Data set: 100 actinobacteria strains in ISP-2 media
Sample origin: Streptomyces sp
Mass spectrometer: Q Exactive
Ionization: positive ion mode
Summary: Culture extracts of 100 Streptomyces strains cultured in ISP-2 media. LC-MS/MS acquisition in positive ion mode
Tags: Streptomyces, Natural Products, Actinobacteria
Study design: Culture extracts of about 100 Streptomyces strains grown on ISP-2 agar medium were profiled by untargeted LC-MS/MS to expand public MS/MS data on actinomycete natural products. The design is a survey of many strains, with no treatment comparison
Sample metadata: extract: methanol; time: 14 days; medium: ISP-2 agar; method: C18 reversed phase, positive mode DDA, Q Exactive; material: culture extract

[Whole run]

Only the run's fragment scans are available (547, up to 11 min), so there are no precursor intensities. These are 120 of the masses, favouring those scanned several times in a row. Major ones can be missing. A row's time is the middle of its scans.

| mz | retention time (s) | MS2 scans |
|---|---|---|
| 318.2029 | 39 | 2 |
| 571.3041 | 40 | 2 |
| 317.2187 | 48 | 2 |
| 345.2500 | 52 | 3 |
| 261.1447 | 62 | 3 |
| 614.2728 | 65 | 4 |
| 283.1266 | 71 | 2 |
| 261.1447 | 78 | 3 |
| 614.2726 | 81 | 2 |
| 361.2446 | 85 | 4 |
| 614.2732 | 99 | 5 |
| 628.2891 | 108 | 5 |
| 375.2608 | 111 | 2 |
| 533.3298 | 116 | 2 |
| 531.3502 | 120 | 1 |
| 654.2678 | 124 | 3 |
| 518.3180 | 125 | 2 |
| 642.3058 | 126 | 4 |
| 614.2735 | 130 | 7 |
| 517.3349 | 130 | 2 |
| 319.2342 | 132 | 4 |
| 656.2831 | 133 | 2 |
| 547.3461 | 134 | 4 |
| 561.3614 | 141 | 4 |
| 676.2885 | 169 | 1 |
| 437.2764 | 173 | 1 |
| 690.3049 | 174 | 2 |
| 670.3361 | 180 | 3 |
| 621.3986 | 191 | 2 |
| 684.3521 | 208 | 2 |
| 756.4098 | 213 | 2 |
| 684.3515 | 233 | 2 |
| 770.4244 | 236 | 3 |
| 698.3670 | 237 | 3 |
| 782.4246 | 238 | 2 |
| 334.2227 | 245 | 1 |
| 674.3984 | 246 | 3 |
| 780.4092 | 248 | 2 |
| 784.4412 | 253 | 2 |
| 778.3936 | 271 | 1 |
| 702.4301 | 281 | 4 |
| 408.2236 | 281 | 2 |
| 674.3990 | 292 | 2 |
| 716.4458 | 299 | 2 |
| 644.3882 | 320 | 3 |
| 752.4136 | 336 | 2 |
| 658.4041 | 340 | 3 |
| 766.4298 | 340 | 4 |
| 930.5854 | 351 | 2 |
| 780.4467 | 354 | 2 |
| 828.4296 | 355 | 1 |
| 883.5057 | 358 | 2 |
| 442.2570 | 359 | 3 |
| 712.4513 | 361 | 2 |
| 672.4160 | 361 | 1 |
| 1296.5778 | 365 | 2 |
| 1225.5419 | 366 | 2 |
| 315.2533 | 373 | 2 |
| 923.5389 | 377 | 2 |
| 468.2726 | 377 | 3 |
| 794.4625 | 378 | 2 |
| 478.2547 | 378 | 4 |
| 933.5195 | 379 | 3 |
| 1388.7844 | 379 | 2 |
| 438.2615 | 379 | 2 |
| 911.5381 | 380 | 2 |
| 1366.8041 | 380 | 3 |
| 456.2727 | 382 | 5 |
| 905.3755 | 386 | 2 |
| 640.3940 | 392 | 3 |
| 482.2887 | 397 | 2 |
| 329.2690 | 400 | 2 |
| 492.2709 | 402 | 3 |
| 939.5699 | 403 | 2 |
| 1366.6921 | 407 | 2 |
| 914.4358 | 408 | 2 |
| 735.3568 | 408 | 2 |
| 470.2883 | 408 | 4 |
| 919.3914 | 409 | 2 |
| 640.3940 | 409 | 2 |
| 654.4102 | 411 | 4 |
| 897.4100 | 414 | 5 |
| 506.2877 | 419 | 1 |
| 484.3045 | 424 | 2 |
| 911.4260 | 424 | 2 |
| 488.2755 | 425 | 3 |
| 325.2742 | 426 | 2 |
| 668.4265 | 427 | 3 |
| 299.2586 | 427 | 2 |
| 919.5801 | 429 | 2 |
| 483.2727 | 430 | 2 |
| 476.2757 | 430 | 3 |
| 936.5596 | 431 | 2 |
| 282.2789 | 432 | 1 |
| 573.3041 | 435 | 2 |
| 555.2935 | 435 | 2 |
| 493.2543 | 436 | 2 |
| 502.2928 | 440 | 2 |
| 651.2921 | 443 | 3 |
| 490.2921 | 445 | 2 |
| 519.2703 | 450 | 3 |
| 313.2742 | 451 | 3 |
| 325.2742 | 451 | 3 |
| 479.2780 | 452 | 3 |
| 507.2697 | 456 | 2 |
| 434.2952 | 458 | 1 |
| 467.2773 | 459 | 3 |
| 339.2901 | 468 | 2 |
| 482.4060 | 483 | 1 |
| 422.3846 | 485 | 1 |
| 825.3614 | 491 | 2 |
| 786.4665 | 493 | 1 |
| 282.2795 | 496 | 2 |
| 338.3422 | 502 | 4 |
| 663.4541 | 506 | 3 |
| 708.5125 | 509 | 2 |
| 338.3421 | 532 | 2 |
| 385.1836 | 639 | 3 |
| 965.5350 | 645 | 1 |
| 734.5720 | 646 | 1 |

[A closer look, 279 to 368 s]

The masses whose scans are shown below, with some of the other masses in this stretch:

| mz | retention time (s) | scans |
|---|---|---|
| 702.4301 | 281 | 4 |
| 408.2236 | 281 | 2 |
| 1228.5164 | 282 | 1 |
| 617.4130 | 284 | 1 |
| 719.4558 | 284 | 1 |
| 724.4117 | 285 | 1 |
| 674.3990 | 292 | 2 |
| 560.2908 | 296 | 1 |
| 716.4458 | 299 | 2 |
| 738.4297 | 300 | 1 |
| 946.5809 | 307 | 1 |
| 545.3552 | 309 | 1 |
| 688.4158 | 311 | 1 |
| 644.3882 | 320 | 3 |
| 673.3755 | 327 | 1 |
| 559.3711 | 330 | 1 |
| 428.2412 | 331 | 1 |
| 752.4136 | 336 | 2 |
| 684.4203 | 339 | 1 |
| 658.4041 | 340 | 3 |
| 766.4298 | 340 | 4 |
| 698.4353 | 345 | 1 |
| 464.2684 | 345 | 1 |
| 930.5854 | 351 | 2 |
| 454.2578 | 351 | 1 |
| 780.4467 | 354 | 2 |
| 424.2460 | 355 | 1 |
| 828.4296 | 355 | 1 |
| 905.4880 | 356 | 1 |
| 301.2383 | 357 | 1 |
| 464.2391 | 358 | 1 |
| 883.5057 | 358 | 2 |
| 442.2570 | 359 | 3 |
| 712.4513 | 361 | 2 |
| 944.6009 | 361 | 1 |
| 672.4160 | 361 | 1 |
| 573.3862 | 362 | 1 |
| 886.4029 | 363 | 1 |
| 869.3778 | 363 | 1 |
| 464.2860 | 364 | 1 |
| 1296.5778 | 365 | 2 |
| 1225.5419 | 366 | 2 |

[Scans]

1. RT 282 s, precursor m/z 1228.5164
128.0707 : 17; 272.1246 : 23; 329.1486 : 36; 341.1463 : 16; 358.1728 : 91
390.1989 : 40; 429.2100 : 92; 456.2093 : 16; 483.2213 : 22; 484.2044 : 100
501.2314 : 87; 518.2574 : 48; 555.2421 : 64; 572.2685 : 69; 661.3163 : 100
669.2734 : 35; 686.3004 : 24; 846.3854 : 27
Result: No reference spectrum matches. No confident formula. Small ions: 128.0707 C6H10NO2+.

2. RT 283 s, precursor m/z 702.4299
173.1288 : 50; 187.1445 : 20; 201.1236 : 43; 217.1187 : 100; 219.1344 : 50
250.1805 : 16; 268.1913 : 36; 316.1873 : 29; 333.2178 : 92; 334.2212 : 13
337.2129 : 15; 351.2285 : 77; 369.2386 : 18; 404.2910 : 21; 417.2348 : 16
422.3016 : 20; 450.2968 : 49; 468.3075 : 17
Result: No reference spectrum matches. Candidate ion formulas, none certain: C33H60N5O11+ 0.13. Small ions: 173.1288 C8H17N2O2+.

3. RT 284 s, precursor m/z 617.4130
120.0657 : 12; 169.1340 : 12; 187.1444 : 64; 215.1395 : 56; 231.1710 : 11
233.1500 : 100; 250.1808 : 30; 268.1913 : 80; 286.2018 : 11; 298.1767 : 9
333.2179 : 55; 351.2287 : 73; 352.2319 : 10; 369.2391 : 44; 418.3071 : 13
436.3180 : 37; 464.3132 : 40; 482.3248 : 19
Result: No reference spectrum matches. No confident formula. Small ions: 169.1340 C9H17N2O+, 120.0657 C4H10NO3+.

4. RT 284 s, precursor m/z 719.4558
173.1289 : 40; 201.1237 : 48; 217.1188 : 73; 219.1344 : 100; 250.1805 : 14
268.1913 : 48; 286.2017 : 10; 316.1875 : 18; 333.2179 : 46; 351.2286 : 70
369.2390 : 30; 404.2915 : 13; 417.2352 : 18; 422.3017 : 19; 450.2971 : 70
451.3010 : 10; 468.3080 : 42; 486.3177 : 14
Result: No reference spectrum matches. No confident formula. Small ions: 173.1289 C8H17N2O2+.

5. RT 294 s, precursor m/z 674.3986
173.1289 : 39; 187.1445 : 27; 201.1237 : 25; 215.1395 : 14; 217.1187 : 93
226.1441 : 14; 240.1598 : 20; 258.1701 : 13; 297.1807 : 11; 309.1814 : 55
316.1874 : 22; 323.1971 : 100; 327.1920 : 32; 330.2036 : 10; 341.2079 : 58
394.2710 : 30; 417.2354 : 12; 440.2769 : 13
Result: Tentative composition C31H56N5O11+. Estimated probability 0.59.
Peak formulas, by exact mass: 173.1289 C8H17N2O2+ | 187.1445 C9H19N2O2+ | 201.1237 C9H17N2O3+ | 215.1395 C10H19N2O3+ | 217.1187 C9H17N2O4+ | 226.1441 C12H20NO3+ | 240.1598 C13H22NO3+ | 258.1701 C13H24NO4+ | 297.1807 C15H25N2O4+ | 309.1814 C16H25N2O4+ | 316.1874 C14H26N3O5+ | 323.1971 C17H27N2O4+ | 327.1920 C16H27N2O5+ | 330.2036 C15H28N3O5+ | 341.2079 C17H29N2O5+ | 394.2710 C21H36N3O4+ | 440.2769 C22H38N3O6+

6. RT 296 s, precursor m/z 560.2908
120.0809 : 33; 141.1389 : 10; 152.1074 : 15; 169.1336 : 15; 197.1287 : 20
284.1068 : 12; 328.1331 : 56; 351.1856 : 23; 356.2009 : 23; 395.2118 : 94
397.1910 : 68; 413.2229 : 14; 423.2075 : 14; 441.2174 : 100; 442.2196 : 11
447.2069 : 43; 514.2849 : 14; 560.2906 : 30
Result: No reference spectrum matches. Candidate ion formulas, none certain: C28H42N5O5S+ 0.43. Losses from the precursor: CH2O2 to 514.2849. Small ions: 152.1074 C9H14NO+, 141.1389 C8H17N2+, 120.0809 C8H10N+.

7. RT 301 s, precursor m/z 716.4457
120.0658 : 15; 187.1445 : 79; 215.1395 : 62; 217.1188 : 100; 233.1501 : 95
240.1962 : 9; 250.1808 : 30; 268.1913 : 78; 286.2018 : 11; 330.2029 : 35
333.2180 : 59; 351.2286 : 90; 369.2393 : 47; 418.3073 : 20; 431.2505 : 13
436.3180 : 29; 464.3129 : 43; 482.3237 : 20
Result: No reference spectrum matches. No confident formula. Small ions: 120.0658 C4H10NO3+.

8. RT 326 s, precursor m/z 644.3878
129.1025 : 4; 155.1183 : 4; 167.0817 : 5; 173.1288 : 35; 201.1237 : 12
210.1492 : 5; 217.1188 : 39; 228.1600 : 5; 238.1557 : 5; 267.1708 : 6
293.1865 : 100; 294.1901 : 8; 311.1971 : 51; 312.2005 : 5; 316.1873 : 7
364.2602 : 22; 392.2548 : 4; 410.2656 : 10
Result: Likely formula C30H53N5O10 ([M+H]+, ion C30H54N5O10+). Estimated probability 0.75.
Peak formulas, by exact mass: 129.1025 C6H13N2O+ | 167.0817 C8H11N2O2+ | 173.1288 C8H17N2O2+ | 201.1237 C9H17N2O3+ | 210.1492 C12H20NO2+ | 217.1188 C9H17N2O4+ | 228.1600 C12H22NO3+ | 238.1557 C12H20N3O2+ | 267.1708 C14H23N2O3+ | 293.1865 C16H25N2O3+ | 311.1971 C16H27N2O4+ | 316.1873 C14H26N3O5+ | 364.2602 C20H34N3O3+ | 410.2656 C21H36N3O5+

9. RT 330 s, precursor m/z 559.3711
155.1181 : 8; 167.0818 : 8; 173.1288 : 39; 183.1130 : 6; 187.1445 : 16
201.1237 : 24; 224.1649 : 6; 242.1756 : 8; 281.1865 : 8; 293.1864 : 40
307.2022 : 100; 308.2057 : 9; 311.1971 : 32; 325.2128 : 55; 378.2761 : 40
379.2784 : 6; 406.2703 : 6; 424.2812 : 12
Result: Tentative composition C27H51N4O8+. This scan alone may not settle the call. Estimated probability 0.83.
Peak formulas, by exact mass: 155.1181 C8H15N2O+ | 167.0818 C8H11N2O2+ | 173.1288 C8H17N2O2+ | 183.1130 C9H15N2O2+ | 187.1445 C9H19N2O2+ | 201.1237 C9H17N2O3+ | 224.1649 C13H22NO2+ | 242.1756 C13H24NO3+ | 281.1865 C15H25N2O3+ | 293.1864 C16H25N2O3+ | 307.2022 C17H27N2O3+ | 311.1971 C16H27N2O4+ | 325.2128 C17H29N2O4+ | 378.2761 C21H36N3O3+ loss of C6H15NO5 | 424.2812 C22H38N3O5+ loss of C5H13NO3

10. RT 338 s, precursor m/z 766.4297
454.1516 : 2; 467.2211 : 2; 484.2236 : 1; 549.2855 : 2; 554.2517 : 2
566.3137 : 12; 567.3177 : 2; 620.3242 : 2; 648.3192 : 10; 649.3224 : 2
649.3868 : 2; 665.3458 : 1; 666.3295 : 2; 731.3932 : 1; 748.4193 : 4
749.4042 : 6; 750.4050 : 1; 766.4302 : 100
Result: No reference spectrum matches. No confident formula. Losses from the precursor: NH3 to 749.4042, H2O to 748.4193, H2O + NH3 to 731.3932.

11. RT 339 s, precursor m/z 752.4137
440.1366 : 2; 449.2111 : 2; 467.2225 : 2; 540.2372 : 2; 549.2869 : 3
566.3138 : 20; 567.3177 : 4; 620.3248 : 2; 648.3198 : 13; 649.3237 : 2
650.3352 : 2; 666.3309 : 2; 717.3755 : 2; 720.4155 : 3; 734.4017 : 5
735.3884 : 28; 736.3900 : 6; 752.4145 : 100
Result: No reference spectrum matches. Candidate ion formulas, none certain: C44H59NNaO8+ 0.26. Losses from the precursor: NH3 to 735.3884, H2O to 734.4017.

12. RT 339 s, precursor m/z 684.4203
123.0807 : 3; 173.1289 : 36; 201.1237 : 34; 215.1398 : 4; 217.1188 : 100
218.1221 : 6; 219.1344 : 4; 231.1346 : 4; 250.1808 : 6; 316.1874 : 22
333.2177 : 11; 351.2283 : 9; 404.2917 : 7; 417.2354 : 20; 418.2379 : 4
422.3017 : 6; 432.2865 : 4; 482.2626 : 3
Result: Likely formula C33H57N5O10 ([M+H]+, ion C33H58N5O10+). Estimated probability 0.77.
Peak formulas, by exact mass: 173.1289 C8H17N2O2+ | 201.1237 C9H17N2O3+ | 217.1188 C9H17N2O4+ | 219.1344 C9H19N2O4+ | 231.1346 C10H19N2O4+ | 250.1808 C15H24NO2+ | 316.1874 C14H26N3O5+ | 333.2177 C19H29N2O3+ | 351.2283 C19H31N2O4+ | 404.2917 C23H38N3O3+ | 417.2354 C18H33N4O7+ | 422.3017 C23H40N3O4+ | 432.2865 C24H38N3O4+

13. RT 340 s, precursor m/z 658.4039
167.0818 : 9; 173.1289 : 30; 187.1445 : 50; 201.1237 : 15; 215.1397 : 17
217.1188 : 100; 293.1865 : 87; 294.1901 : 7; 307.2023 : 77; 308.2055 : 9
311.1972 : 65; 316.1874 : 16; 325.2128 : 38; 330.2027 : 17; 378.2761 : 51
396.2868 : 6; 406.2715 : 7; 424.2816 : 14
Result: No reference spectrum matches. Candidate ion formulas, none certain: C31H56N5O10+ 0.16. Small ions: 173.1289 C8H17N2O2+, 167.0818 C8H11N2O2+.

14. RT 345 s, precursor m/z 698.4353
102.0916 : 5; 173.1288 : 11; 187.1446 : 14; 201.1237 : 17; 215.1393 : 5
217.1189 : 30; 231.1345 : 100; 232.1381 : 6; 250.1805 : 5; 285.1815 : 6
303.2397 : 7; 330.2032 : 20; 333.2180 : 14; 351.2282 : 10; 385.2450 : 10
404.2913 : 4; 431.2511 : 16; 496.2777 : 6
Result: Tentative composition C34H60N5O10+. Another ion of the same compound would help confirm this. Estimated probability 0.56.
Peak formulas, by exact mass: 102.0916 C5H12NO+ | 173.1288 C8H17N2O2+ | 187.1446 C9H19N2O2+ | 201.1237 C9H17N2O3+ | 215.1393 C10H19N2O3+ | 217.1189 C9H17N2O4+ | 231.1345 C10H19N2O4+ | 250.1805 C15H24NO2+ | 285.1815 C14H25N2O4+ | 303.2397 C14H31N4O3+ | 330.2032 C15H28N3O5+ | 333.2180 C19H29N2O3+ | 351.2282 C19H31N2O4+ | 404.2913 C23H38N3O3+ | 431.2511 C19H35N4O7+ | 496.2777 C23H38N5O7+

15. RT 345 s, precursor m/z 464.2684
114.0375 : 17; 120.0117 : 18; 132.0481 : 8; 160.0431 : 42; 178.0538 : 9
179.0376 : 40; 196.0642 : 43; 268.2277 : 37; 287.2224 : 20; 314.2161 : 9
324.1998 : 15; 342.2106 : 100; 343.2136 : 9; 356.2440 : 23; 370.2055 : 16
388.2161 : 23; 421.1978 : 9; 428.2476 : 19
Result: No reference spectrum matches. Candidate ion formulas, none certain: C22H42NO7S+ 0.32. Losses from the precursor: 2 H2O to 428.2476.

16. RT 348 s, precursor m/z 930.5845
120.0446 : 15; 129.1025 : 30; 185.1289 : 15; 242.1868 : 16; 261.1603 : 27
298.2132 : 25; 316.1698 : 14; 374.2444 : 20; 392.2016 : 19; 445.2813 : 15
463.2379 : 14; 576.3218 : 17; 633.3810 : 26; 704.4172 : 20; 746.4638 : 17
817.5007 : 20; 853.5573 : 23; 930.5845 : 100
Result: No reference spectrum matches. No confident formula. Small ions: 129.1025 C6H13N2O+.

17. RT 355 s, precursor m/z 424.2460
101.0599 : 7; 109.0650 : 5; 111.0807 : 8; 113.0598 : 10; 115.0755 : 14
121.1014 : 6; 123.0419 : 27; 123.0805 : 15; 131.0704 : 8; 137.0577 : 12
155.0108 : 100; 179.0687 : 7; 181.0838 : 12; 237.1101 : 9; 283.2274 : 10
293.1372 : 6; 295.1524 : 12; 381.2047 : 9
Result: Tentatively the lipid LPE 14:0;O (C19H40NO8P, [M+H-H2O]+). Another ion of the same compound would help confirm this. Estimated probability 0.54.
Peak formulas, by exact mass: 101.0599 C5H9O2+ | 109.0650 C7H9O+ | 111.0807 C7H11O+ | 113.0598 C6H9O2+ | 115.0755 C6H11O2+ | 121.1014 C9H13+ | 123.0805 C8H11O+ | 131.0704 C6H11O3+ | 155.0108 C3H8O5P+ | 283.2274 C17H31O3+ loss of C2H8NO4P | 381.2047 C17H34O7P+ loss of C2H5N

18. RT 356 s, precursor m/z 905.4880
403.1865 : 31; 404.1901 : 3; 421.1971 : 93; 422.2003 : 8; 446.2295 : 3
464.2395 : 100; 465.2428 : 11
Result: Comes out with scan 17, and the two masses fit one molecule, C19H40NO8P, as [M+H-H2O]+ there and [2M+Na]+ here. Without that clue: Tentative composition C46H74NaO16+. Estimated probability 0.71.
Peak formulas, by exact mass: 421.1971 C33H25+

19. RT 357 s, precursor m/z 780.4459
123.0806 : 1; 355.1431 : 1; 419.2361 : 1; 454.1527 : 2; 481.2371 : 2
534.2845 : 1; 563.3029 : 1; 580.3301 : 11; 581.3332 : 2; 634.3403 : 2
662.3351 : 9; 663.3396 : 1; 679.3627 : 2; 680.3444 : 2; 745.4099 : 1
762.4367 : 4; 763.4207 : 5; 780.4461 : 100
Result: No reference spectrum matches. No confident formula. Losses from the precursor: NH3 to 763.4207, H2O to 762.4367, H2O + NH3 to 745.4099. Small ions: 123.0806 C8H11O+.

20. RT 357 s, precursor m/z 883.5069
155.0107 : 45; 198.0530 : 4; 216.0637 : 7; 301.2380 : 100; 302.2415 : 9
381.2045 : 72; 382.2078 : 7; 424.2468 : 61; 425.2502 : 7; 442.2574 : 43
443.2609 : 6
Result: Elutes with scan 17, and the two masses fit one molecule, C19H40NO8P, as [M+H-H2O]+ there and [2M+H]+ here. From this scan alone: Tentative composition C46H75O16+. Another ion of the same compound would help confirm this. Estimated probability 0.69.
Peak formulas, by exact mass: 301.2380 C17H33O4+ | 424.2468 C23H36O7+• | 442.2574 C23H38O8+•

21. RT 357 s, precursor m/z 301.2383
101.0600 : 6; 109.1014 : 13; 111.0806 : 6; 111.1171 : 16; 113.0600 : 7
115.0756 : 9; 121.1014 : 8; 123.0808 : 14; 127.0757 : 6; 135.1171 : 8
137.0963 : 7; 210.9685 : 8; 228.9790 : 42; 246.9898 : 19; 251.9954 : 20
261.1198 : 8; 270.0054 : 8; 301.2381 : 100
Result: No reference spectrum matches. No confident formula. Small ions: 127.0757 C7H11O2+, 115.0756 C6H11O2+, 113.0600 C6H9O2+, 111.1171 C8H15+, 111.0806 C7H11O+, 109.1014 C8H13+, 101.0600 C5H9O2+.

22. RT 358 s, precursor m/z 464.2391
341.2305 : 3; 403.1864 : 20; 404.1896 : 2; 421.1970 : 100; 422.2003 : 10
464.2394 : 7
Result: Tentatively the lipid LPE 14:0;O (C19H40NO8P, [M+Na]+). Another ion of the same compound would help confirm this. Estimated probability 0.74.
Peak formulas, by exact mass: 403.1864 C17H33NaO7P+ loss of C2H7NO | 421.1970 C17H35NaO8P+ loss of C2H5N | 464.2394 C19H40NNaO8P+ (precursor)

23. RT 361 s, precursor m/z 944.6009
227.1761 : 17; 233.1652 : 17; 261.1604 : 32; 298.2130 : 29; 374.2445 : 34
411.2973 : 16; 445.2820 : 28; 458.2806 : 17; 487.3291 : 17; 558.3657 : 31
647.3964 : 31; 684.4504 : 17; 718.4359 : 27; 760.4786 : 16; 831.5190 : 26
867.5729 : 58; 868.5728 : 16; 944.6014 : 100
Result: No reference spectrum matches. No confident formula.

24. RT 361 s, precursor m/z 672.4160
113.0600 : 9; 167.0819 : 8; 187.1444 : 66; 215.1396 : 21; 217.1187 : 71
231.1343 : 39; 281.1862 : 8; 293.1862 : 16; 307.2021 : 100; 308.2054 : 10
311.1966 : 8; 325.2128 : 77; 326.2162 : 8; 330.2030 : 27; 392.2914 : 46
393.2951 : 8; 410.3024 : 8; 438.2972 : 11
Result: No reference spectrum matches. No confident formula. Small ions: 167.0819 C8H11N2O2+, 113.0600 C6H9O2+.

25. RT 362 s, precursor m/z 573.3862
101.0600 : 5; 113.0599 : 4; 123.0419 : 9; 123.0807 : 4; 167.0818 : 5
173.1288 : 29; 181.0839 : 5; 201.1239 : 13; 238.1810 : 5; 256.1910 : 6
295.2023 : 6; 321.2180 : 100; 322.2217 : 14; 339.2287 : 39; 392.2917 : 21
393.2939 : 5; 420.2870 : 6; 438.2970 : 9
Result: Likely formula C28H52N4O8 ([M+H]+, ion C28H53N4O8+). Estimated probability 0.78.
Peak formulas, by exact mass: 101.0600 C5H9O2+ | 113.0599 C6H9O2+ | 123.0807 C8H11O+ | 167.0818 C8H11N2O2+ | 173.1288 C8H17N2O2+ | 201.1239 C9H17N2O3+ | 238.1810 C14H24NO2+ | 256.1910 C14H26NO3+ | 295.2023 C16H27N2O3+ | 321.2180 C18H29N2O3+ | 339.2287 C18H31N2O4+ | 392.2917 C22H38N3O3+ loss of C6H15NO5 | 438.2970 C23H40N3O5+ loss of C5H13NO3

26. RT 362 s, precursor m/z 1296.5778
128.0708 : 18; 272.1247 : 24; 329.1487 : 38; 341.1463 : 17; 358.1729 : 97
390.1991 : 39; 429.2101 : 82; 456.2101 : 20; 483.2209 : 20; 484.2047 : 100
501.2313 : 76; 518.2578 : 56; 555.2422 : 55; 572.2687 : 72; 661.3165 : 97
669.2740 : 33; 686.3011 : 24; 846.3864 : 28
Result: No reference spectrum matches. No confident formula. Small ions: 128.0708 C6H10NO2+.

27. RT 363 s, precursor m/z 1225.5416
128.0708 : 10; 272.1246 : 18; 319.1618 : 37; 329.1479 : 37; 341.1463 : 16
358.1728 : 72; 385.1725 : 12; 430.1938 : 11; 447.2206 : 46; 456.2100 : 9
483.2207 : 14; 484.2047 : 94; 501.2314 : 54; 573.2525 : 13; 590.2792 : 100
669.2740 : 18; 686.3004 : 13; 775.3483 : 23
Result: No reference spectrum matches. No confident formula. Small ions: 128.0708 C6H10NO2+.

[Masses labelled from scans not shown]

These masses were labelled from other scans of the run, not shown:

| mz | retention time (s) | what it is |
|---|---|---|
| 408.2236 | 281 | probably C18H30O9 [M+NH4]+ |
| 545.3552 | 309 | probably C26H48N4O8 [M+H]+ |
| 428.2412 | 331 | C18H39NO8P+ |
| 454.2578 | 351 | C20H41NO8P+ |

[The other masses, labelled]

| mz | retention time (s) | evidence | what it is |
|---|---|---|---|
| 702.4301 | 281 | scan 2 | unknown |
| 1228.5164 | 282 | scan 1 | unknown |
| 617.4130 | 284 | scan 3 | unknown |
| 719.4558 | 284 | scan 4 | unknown |
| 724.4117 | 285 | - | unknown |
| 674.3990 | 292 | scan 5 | tentatively C31H56N5O11+ |
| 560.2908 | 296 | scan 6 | unknown |
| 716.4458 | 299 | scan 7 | unknown |
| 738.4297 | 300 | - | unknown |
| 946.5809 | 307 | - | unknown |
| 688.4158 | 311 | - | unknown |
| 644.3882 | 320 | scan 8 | probably C30H53N5O10 [M+H]+ |
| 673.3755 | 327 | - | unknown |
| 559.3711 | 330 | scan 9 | tentatively C27H51N4O8+ |
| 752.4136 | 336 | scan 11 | unknown |
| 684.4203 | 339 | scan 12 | probably C33H57N5O10 [M+H]+ |
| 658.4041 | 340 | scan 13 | unknown |
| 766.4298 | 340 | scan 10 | unknown |
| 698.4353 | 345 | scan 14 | tentatively C34H60N5O10+ |
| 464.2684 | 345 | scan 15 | unknown |
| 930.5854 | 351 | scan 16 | unknown |
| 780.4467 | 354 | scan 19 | unknown |
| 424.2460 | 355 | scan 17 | tentatively LPE 14:0;O, C19H40NO8P [M+H-H2O]+ |
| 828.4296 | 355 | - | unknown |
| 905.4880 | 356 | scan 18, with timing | tentatively C46H74NaO16+, though it may just be [2M+Na]+ of the molecule that gives 464.2391 (tentatively LPE 14:0;O) |
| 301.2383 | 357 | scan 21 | unknown |
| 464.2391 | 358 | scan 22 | tentatively LPE 14:0;O, C19H40NO8P [M+Na]+ |
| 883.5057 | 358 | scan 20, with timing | tentatively C46H75O16+, though it may just be [2M+H]+ of the molecule that gives 464.2391 (tentatively LPE 14:0;O) |
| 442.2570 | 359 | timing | probably [M+H]+ of the molecule that gives 464.2391 (tentatively LPE 14:0;O) |
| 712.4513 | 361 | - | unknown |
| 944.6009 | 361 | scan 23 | unknown |
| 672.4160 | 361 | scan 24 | unknown |
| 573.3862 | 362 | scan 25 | probably C28H52N4O8 [M+H]+ |
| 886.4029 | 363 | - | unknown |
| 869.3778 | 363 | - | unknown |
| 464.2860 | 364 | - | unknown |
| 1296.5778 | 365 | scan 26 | unknown |
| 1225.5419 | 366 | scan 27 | unknown |

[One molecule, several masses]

- At 358 s, 2 masses probably come from one molecule, tentatively LPE 14:0;O (C19H40NO8P): 464.2391 [M+Na]+ and 442.2570 [M+H]+.